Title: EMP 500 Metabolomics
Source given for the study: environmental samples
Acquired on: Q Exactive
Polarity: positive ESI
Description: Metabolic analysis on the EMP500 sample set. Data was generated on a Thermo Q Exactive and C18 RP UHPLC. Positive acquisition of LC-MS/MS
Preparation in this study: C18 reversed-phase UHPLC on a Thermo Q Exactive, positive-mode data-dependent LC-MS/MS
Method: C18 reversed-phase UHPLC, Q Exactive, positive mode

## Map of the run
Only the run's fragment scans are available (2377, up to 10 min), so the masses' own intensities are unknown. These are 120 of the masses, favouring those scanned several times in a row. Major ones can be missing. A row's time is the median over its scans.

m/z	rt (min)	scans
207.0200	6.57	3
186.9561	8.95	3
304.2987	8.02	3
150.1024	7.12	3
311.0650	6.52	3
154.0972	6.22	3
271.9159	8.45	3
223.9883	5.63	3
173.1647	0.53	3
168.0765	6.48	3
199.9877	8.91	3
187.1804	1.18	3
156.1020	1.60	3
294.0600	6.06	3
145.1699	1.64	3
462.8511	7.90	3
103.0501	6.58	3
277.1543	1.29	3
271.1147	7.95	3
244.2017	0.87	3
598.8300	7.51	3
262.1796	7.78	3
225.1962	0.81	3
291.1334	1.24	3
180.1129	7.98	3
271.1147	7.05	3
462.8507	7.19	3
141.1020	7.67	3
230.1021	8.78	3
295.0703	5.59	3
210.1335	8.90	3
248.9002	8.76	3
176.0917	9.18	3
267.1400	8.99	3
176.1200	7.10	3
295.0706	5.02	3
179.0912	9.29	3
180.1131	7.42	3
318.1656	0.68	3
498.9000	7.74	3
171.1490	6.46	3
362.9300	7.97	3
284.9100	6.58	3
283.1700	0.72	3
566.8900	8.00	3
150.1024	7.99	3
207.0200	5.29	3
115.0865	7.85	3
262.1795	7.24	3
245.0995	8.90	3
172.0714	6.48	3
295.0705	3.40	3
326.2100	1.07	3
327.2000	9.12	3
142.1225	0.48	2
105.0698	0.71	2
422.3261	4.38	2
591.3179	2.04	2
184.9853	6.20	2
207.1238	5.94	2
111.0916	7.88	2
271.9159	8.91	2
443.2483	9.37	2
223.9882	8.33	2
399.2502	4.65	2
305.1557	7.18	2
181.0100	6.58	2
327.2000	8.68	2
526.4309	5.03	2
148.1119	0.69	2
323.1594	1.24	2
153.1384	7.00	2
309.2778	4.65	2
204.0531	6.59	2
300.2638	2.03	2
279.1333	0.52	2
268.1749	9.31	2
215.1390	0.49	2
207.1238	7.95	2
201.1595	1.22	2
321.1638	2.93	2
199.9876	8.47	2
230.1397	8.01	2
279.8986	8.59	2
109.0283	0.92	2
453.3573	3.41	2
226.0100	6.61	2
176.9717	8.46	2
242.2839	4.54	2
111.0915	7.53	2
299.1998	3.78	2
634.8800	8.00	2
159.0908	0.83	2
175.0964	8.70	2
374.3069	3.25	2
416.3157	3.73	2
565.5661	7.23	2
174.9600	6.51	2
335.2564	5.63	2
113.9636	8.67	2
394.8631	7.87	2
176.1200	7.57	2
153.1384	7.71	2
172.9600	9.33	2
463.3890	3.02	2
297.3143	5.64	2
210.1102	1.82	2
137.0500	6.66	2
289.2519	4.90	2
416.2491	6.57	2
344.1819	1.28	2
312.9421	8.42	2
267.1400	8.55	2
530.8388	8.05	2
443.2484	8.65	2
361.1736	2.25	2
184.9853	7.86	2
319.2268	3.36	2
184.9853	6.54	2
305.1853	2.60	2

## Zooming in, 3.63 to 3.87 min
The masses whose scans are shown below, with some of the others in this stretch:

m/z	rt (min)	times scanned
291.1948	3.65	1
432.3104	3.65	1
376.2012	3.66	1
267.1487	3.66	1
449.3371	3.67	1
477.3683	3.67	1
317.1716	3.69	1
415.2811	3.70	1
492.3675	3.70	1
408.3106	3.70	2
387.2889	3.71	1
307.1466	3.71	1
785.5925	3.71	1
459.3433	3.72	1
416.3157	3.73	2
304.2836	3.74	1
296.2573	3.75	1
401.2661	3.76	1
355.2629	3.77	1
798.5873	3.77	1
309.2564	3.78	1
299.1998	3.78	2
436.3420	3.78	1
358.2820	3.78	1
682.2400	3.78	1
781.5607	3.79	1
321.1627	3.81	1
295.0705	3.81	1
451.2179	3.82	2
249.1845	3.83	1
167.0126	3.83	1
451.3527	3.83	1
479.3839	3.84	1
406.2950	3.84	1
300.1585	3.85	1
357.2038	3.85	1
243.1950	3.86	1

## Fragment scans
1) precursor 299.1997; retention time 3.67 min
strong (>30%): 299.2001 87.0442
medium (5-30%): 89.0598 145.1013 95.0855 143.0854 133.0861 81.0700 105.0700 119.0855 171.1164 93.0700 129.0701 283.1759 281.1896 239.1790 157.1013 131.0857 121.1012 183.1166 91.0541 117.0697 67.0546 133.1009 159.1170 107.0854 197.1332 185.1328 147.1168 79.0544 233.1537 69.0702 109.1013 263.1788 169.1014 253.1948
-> The ion is C20H27O2+. (p = 1.00)

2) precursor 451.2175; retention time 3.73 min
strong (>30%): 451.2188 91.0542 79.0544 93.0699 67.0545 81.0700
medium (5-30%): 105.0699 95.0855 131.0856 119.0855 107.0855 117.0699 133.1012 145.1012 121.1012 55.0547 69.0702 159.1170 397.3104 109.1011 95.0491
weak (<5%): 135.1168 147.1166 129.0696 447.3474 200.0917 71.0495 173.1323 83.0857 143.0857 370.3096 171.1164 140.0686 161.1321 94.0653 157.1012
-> Ion C20H35O11+; neutral C20H34O11, RDBE 4; structure open.

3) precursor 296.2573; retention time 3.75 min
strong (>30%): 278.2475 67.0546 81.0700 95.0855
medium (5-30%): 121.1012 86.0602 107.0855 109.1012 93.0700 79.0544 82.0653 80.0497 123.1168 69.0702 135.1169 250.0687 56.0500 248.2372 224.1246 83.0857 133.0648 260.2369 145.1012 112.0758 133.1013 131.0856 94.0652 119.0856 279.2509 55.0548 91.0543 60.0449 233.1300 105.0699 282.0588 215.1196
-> Neutral losses: H2O to 278.2475. Tentatively the lipid SPB 18:3;O2 (C18H33NO2, [M+H]+). (p = 0.61)

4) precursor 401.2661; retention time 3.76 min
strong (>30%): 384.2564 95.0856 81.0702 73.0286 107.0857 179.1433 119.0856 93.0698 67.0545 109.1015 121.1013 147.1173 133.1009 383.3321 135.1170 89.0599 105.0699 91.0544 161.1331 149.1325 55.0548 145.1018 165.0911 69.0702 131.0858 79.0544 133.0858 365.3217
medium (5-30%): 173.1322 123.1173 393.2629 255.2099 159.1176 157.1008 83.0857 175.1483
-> Neutral losses: C6H10O4 to 255.2099. By mass alone: 119.0856 C9H11+, 107.0857 C8H11+, 95.0856 C7H11+, 81.0702 C6H9+, 73.0286 C3H5O2+. No formula scored well. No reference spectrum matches.

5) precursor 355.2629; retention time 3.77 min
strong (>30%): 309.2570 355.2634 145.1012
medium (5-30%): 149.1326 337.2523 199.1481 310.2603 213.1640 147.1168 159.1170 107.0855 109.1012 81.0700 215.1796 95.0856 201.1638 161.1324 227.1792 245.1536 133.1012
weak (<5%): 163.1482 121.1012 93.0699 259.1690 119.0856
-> The ion is C24H35O2+. (p = 1.00) Likely class: Steroids and steroid derivatives. May be an in-source fragment.

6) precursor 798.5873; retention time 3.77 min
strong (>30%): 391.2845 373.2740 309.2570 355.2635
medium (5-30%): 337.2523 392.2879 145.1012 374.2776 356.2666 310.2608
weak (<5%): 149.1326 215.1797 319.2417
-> [2M+NH4]+ of C24H38O4; probably 12-Ketolithocholic acid, CC(CCC(=O)O)C1CCC2C3CCC4CC(O)CCC4(C)C3CC(=O)C12C or a near isomer. This ion alone may not settle the call. (p = 0.78)

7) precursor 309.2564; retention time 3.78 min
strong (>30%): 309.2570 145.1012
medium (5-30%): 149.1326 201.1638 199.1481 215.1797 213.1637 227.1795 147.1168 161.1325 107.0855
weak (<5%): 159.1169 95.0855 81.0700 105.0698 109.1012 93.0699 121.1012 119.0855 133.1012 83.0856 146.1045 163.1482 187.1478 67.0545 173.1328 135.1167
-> The ion is C23H33+. May be an in-source fragment. (p = 0.96)

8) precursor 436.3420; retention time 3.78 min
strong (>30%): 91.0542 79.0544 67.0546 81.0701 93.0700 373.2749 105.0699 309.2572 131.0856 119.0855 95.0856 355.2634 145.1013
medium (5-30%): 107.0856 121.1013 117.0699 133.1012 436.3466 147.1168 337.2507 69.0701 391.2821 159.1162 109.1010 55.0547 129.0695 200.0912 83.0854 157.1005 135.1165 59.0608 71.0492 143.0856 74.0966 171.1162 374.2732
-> Tentatively the lipid MG 23:5 (C26H42O4, [M+NH4]+). (p = 0.61)

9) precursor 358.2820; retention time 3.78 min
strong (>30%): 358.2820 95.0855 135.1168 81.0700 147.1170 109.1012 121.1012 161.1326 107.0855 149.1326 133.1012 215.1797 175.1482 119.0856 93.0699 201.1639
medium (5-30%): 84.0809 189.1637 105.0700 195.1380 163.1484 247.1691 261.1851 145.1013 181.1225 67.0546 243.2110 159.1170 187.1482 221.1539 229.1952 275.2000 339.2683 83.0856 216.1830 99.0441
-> By mass alone: 147.1170 C11H15+, 135.1168 C10H15+, 109.1012 C8H13+, 95.0855 C7H11+, 81.0700 C6H9+. No formula scored well. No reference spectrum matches.

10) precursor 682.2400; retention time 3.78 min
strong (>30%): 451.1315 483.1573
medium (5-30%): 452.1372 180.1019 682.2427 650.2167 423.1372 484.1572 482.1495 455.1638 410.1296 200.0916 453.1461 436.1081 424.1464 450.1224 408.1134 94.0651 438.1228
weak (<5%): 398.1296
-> Neutral losses: CH4O to 650.2167. By mass alone: 94.0651 C6H8N+. No formula scored well. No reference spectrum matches.

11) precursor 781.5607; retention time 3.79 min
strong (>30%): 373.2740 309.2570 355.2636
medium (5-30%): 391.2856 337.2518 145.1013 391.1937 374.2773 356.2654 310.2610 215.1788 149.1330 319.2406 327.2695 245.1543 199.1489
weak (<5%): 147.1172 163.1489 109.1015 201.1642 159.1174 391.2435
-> Appears at about the same time as scan 6, and together they fit one molecule, C24H38O4, as [2M+NH4]+ there and [2M+H]+ here. So this ion is probably C48H77O8+.

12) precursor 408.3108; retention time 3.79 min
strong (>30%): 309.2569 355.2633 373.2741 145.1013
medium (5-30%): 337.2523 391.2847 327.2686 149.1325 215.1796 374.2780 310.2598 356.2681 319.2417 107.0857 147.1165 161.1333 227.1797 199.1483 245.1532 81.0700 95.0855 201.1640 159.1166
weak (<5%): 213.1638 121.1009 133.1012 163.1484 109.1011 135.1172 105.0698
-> Appears at about the same time as scan 6, and the two masses fit one molecule, C24H38O4, as [2M+NH4]+ there and [M+NH4]+ here. Level 3: C24H38O4 | [M+NH4]+ | 12-Ketolithocholic acid or isomer | CC(CCC(=O)O)C1CCC2C3CCC4CC(O)CCC4(C)C3CC(=O)C12C. (Lipids and lipid-like molecules / Steroids and steroid derivatives)

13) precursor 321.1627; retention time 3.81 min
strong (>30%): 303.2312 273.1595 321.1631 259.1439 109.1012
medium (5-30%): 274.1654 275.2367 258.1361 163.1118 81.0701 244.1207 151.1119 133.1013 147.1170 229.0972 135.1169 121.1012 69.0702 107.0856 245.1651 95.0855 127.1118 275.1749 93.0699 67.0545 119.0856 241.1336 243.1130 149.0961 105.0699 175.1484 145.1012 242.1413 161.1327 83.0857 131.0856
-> Neutral losses: CH4S to 273.1595. By mass alone: 163.1118 C11H15O+, 151.1119 C10H15O+, 133.1013 C10H13+, 109.1012 C8H13+, 81.0701 C6H9+. No formula scored well. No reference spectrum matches.

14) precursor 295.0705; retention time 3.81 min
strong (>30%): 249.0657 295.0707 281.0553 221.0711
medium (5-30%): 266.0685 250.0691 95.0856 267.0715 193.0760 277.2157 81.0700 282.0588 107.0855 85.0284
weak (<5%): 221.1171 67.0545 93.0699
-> The ion is C16H11N2O4+. (p = 0.99)

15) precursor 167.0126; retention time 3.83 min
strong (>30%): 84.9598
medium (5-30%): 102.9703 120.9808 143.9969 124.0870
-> Likely inorganic or metal-containing ion. (p = 0.80)

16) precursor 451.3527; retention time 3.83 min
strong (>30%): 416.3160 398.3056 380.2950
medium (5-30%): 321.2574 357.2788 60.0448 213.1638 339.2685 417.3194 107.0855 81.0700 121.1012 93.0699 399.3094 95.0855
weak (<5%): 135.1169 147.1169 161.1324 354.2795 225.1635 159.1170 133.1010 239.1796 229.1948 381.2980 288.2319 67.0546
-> Likely formula C26H43NO4 ([M+NH4]+, ion C26H47N2O4+). (p = 0.77) Likely class: Steroids and steroid derivatives.

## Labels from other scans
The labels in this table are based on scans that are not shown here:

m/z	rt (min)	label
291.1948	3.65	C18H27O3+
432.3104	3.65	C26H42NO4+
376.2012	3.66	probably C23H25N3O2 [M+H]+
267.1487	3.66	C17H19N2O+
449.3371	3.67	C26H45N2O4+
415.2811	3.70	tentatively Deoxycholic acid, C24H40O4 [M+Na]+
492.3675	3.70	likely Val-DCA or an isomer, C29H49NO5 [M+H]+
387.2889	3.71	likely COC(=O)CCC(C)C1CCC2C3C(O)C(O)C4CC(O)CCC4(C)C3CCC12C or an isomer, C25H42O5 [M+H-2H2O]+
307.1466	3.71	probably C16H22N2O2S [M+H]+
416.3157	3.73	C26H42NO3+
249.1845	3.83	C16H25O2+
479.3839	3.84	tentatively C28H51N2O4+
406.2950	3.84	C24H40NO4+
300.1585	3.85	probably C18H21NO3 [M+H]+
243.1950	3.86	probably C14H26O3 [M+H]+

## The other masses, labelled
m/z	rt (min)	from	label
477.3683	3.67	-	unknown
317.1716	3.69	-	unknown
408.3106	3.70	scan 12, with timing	probably [M+NH4]+ of the molecule that gives 798.5873 (likely 12-Ketolithocholic acid or an isomer)
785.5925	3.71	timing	probably [2M+H]+ of the molecule that gives 415.2811 (tentatively Deoxycholic acid)
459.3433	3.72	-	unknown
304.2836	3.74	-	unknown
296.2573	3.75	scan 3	tentatively SPB 18:3;O2, C18H33NO2 [M+H]+
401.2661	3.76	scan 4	unknown
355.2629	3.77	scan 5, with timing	probably [M+H-2H2O]+ of the molecule that gives 798.5873 (likely 12-Ketolithocholic acid or an isomer)
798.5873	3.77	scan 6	likely 12-Ketolithocholic acid or an isomer, C24H38O4 [2M+NH4]+
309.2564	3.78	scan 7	probably C23H33+
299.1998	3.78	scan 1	C20H27O2+
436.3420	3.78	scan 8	tentatively MG 23:5, C26H42O4 [M+NH4]+
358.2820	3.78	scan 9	unknown
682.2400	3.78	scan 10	unknown
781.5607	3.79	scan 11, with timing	probably [2M+H]+ of the molecule that gives 798.5873 (likely 12-Ketolithocholic acid or an isomer)
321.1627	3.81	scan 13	unknown
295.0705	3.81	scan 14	C16H11N2O4+
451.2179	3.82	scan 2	C20H35O11+
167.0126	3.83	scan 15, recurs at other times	probably an inorganic or metal-containing ion (perhaps background, or a peak's tail)
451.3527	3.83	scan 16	probably C26H43NO4 [M+NH4]+
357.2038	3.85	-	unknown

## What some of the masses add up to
- At 3.70 min, 2 masses probably come from one molecule, tentatively Deoxycholic acid (C24H40O4): 415.2811 [M+Na]+ and 785.5925 [2M+H]+.
- At 3.77 min, 4 masses probably come from one molecule, likely 12-Ketolithocholic acid or an isomer (C24H38O4): 798.5873 [2M+NH4]+, 408.3106 [M+NH4]+, 355.2629 [M+H-2H2O]+ and 781.5607 [2M+H]+.